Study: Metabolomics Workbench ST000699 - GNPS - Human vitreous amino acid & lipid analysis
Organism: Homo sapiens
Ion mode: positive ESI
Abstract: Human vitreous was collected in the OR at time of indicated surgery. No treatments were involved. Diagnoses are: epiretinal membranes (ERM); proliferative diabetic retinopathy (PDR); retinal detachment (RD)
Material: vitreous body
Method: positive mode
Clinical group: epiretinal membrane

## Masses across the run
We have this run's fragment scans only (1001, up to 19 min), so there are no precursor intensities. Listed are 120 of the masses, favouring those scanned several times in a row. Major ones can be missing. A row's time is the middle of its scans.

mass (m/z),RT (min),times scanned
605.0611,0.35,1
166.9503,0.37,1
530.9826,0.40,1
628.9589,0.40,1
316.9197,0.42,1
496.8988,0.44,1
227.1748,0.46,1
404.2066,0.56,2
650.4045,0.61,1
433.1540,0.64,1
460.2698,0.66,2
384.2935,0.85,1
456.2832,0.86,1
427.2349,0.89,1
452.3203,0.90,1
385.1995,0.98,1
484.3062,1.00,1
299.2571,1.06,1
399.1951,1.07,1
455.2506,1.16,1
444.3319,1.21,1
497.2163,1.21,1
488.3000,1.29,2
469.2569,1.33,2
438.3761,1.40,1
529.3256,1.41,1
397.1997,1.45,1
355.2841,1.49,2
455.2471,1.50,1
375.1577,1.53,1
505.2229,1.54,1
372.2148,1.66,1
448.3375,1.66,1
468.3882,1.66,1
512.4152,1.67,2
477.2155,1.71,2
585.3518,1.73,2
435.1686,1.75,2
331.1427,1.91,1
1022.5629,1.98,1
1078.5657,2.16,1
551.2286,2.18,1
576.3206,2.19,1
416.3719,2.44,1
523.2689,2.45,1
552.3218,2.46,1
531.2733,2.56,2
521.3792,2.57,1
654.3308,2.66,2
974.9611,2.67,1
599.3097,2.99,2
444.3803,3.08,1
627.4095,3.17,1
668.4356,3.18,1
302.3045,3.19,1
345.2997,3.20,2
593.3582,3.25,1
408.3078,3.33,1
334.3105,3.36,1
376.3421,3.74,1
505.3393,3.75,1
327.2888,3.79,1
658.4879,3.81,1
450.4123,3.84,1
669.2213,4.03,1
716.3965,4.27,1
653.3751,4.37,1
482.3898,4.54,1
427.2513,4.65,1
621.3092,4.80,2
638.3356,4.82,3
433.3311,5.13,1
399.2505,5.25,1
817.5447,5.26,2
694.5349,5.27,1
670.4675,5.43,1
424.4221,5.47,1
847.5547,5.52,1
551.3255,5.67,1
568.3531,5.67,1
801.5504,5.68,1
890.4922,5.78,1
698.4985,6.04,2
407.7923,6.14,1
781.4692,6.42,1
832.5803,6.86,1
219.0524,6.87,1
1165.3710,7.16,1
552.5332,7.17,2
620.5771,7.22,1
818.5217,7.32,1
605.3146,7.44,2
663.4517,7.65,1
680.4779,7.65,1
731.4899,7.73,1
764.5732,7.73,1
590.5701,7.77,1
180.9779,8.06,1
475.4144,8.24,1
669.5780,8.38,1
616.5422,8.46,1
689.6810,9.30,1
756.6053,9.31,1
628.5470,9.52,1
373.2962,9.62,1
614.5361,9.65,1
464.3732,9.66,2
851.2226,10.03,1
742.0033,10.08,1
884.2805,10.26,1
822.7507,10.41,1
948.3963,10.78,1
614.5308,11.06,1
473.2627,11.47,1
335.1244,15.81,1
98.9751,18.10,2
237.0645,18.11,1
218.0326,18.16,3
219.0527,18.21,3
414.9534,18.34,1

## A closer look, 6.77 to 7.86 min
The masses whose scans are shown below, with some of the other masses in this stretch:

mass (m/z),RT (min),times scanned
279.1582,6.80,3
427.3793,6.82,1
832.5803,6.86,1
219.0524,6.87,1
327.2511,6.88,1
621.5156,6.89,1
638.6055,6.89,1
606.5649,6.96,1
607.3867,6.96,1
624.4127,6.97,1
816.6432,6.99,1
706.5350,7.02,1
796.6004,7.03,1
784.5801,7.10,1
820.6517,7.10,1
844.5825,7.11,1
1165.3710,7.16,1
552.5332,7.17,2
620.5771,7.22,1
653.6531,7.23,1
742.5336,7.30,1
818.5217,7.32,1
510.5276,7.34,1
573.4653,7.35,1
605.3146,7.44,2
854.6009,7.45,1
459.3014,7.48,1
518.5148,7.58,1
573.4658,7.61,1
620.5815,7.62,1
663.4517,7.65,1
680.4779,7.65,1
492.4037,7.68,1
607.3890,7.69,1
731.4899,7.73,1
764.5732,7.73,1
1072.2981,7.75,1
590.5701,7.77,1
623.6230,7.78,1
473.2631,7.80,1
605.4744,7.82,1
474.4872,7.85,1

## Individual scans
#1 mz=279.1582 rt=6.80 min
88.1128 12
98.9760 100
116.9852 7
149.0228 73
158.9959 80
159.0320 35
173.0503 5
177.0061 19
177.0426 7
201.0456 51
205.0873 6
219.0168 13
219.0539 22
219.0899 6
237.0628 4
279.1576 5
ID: Reads as calcium adduct ion (CaC10H27N2O4+).

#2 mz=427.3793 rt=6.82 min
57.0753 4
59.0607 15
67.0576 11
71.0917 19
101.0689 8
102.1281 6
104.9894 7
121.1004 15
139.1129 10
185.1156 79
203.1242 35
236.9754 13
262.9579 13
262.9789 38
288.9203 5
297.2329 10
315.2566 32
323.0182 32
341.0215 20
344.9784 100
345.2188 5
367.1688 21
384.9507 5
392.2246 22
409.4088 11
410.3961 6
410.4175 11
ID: Best ion formula, uncertain: C26H51O4+. This scan alone may not settle the call.

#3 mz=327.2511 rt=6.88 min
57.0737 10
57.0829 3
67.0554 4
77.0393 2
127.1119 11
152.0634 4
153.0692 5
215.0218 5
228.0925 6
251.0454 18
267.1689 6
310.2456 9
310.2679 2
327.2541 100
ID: Fragments with one fitting formula: 77.0393 C6H5+, 67.0554 C5H7+.

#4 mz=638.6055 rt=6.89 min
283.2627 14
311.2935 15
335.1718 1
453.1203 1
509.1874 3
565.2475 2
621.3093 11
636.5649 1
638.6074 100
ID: Best ion formula, uncertain: C40H80NO4+.
Annotated peaks:
638.6074 C40H80NO4+ precursor
311.2935 C20H39O2+
283.2627 C18H35O2+

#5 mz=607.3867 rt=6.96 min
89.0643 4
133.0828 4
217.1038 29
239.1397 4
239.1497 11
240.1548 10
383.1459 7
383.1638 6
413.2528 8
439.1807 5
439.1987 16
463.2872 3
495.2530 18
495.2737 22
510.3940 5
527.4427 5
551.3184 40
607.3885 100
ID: Best ion formula, uncertain: C38H56O4P+. This scan alone may not settle the call.

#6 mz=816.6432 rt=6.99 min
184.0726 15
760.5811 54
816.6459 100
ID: C46H91NO8P+; most likely C46H90NO8P as [M+H]+. No structure assigned.
Annotated peaks:
816.6459 C46H91NO8P+ precursor
760.5811 C42H83NO8P+ loss of C4H8
184.0726 C5H15NO4P+

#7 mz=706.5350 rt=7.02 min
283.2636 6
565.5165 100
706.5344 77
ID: Best ion formula, uncertain: C38H77NO8P+.
Annotated peaks:
706.5344 C38H77NO8P+ precursor
565.5165 C36H69O4+ loss of C2H8NO4P
283.2636 C18H35O2+

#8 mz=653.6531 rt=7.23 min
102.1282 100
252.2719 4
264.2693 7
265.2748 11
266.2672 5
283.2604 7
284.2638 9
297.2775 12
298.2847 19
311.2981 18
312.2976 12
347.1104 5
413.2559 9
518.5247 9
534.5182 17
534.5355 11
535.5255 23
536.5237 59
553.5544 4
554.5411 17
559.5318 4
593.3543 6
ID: Fragments with one fitting formula: 102.1282 C6H16N+. Candidate ion formulas, none certain: C41H85N2O3+, score 0.25.

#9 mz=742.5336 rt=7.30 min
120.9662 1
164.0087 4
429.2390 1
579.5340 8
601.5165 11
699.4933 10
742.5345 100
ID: Tentatively the lipid PE 34:0 (C39H78NO8P, [M+Na]+).
Annotated peaks:
742.5345 C39H78NNaO8P+ precursor
699.4933 C37H73NaO8P+ loss of C2H5N
601.5165 C37H70NaO4+ loss of C2H8NO4P
429.2390 C20H39NaO6P+
164.0087 C2H8NNaO4P+

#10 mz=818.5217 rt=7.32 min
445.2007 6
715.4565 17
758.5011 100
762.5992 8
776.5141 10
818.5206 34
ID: Losses from the precursor: C2H2O to 776.5141, C2H4O2 to 758.5011.

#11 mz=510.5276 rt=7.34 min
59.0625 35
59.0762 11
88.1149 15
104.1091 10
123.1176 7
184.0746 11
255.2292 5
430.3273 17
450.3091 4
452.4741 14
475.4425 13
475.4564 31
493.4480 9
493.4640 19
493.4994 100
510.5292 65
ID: Losses from the precursor: NH3 to 493.4994. Fragments with one fitting formula: 123.1176 C9H15+.

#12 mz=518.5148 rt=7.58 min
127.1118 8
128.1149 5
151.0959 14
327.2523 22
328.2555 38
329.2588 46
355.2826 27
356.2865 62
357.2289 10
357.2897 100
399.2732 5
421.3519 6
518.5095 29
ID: Best ion formula, uncertain: C31H68NO4+. Some main peaks are unassigned, so the spectrum may be mixed.

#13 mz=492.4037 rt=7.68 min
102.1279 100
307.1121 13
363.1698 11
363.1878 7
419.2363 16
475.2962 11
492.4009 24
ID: Best ion formula, uncertain: C30H54NO4+. This scan alone may not settle the call.
Annotated peaks:
492.4009 C30H54NO4+ precursor
102.1279 C6H16N+

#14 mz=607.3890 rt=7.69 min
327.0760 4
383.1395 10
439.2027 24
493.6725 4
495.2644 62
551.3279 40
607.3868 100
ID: C38H56O4P+; most likely C38H55O4P as [M+H]+. No structure assigned.
Structure candidates for C38H55O4P [M+H]+, most likely first:
CC(C)(C)c1ccc(OP(=O)(Oc2ccc(C(C)(C)C)cc2C(C)(C)C)Oc2ccc(C(C)(C)C)cc2C(C)(C)C)cc1 (in silico): 0.16
(2-tert-butylphenyl) bis(2,4-ditert-butylphenyl) phosphate, CC(C)(C)c1ccc(OP(=O)(Oc2ccccc2C(C)(C)C)Oc2ccc(C(C)(C)C)cc2C(C)(C)C)c(C(C)(C)C)c1: 0.04
not listed: 0.80
Annotated peaks:
607.3868 C38H56O4P+ precursor
551.3279 C34H48O4P+ loss of C4H8
495.2644 C30H40O4P+ loss of C8H16
439.2027 C26H32O4P+ loss of C12H24
383.1395 C22H24O4P+
327.0760 C18H16O4P+

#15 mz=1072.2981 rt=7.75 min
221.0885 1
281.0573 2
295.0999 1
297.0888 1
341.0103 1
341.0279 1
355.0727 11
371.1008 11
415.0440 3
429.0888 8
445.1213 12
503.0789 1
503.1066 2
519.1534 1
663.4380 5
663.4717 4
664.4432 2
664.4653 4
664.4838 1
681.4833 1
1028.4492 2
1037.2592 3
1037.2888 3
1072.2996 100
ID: Likely siloxane background ion.

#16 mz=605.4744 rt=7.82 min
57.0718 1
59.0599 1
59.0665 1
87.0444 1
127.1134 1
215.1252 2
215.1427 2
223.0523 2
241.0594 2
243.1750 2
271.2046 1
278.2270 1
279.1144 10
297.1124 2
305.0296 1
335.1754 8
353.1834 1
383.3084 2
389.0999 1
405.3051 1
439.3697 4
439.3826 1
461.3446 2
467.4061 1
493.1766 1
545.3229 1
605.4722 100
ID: Ion formula C35H66NaO6+; adduct and structure open. This ion alone may not settle the call.

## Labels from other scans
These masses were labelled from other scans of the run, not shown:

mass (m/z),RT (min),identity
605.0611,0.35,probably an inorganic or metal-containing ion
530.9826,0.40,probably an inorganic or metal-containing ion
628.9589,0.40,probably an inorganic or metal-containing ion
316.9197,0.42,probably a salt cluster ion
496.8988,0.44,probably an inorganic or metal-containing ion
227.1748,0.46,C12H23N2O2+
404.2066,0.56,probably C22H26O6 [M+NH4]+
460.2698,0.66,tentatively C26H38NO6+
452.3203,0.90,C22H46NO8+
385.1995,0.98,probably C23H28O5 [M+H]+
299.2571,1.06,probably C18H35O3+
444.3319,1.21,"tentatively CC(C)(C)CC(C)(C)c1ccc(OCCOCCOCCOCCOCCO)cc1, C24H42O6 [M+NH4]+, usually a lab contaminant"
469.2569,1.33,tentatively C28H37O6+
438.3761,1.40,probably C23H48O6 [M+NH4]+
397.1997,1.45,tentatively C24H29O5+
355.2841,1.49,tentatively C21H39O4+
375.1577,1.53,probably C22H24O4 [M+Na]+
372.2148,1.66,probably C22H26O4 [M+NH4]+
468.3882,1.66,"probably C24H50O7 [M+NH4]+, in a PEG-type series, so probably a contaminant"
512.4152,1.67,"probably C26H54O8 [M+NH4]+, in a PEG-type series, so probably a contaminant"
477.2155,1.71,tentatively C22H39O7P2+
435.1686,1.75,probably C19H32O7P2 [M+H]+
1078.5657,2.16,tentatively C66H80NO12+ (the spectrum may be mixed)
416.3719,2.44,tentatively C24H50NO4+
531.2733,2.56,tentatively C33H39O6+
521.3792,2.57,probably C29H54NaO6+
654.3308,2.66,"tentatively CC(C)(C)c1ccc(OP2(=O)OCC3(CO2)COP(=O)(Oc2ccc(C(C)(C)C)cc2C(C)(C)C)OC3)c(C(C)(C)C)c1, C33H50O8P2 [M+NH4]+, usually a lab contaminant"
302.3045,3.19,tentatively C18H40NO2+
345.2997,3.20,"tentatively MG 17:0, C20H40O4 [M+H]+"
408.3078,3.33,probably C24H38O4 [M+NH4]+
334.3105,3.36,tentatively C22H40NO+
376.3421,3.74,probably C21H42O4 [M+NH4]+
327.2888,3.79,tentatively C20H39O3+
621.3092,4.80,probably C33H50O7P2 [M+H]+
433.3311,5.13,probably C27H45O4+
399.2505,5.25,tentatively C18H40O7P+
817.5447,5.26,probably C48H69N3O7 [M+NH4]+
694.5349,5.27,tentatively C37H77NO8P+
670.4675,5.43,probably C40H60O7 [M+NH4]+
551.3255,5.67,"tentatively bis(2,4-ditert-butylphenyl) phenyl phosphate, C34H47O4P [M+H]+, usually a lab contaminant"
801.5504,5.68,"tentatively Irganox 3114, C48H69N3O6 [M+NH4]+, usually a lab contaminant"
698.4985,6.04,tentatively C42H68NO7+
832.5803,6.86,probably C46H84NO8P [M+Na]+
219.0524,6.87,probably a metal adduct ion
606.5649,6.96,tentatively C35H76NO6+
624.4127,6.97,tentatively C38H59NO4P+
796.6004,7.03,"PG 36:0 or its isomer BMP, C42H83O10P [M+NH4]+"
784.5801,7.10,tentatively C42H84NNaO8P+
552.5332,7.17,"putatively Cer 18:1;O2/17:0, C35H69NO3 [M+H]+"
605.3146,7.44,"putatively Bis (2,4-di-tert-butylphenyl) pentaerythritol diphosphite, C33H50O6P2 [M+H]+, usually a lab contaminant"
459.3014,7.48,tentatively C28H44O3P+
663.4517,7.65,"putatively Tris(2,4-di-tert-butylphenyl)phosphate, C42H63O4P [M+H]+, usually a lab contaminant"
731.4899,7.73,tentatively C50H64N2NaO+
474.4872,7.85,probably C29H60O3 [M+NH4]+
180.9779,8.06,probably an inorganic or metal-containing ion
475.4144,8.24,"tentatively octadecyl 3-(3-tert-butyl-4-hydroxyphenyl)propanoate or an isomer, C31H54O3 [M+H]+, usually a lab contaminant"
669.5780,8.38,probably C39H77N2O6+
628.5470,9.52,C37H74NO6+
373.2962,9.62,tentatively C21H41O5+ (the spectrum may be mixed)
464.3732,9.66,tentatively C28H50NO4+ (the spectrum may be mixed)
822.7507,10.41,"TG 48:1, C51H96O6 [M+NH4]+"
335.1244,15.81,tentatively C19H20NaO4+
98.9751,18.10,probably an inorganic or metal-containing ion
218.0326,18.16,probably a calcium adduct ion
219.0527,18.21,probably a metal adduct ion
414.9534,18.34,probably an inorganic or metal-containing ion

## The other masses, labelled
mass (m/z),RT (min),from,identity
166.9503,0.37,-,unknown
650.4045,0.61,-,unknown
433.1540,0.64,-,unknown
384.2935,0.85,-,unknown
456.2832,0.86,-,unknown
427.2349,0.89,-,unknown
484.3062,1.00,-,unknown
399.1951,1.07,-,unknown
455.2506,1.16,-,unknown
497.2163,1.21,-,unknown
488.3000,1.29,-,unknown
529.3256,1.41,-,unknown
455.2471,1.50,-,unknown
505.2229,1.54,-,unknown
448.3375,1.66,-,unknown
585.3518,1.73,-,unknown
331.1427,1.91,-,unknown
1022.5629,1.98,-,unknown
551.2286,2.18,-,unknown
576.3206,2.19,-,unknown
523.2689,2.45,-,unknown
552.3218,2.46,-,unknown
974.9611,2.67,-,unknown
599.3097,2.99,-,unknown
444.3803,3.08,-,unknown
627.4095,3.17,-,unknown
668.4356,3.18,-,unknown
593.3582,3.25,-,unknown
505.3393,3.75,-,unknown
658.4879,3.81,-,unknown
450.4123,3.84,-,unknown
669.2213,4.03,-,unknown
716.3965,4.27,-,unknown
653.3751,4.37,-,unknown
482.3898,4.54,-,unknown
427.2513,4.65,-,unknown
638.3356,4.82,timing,probably [M+NH4]+ of the molecule that gives 621.3092 (C33H50O7P2)
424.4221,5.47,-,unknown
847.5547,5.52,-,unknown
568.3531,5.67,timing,"probably [M+NH4]+ of the molecule that gives 551.3255 (tentatively bis(2,4-ditert-butylphenyl) phenyl phosphate), usually a lab contaminant"
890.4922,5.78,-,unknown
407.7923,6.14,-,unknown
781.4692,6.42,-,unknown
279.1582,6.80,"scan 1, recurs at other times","probably a calcium adduct ion (perhaps background, or a peak's tail)"
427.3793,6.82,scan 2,tentatively C26H51O4+
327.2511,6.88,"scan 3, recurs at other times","unknown (perhaps background, or a peak's tail)"
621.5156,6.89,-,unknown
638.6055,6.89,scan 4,tentatively C40H80NO4+
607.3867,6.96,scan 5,tentatively C38H56O4P+
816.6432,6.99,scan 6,probably C46H90NO8P [M+H]+
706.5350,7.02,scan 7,tentatively C38H77NO8P+
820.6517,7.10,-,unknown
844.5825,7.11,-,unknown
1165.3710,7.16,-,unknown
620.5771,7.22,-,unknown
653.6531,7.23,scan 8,unknown
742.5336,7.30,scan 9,"tentatively PE 34:0, C39H78NO8P [M+Na]+"
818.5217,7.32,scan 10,unknown
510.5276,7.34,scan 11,unknown
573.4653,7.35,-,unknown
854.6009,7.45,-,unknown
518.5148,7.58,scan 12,tentatively C31H68NO4+ (the spectrum may be mixed)
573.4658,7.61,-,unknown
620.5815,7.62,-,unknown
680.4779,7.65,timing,"probably [M+NH4]+ of the molecule that gives 663.4517 (putatively Tris(2,4-di-tert-butylphenyl)phosphate), usually a lab contaminant"
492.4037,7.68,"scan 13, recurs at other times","tentatively C30H54NO4+ (perhaps background, or a peak's tail)"
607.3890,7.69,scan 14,probably C38H55O4P [M+H]+
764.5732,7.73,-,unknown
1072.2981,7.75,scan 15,probably a siloxane background ion
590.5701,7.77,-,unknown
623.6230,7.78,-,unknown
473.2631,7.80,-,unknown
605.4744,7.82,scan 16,probably C35H66NaO6+
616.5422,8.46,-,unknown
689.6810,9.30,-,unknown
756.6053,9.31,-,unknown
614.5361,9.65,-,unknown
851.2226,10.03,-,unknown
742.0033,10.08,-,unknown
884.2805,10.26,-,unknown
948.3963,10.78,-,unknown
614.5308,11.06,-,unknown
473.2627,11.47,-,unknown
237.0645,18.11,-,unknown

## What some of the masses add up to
- At 4.80 min, 2 masses probably come from one molecule, C33H50O7P2: 621.3092 [M+H]+ and 638.3356 [M+NH4]+.
- At 5.67 min, 2 masses probably come from one molecule, tentatively bis(2,4-ditert-butylphenyl) phenyl phosphate (C34H47O4P), usually a lab contaminant: 551.3255 [M+H]+ and 568.3531 [M+NH4]+.
- At 7.65 min, 2 masses probably come from one molecule, putatively Tris(2,4-di-tert-butylphenyl)phosphate (C42H63O4P), usually a lab contaminant: 663.4517 [M+H]+ and 680.4779 [M+NH4]+.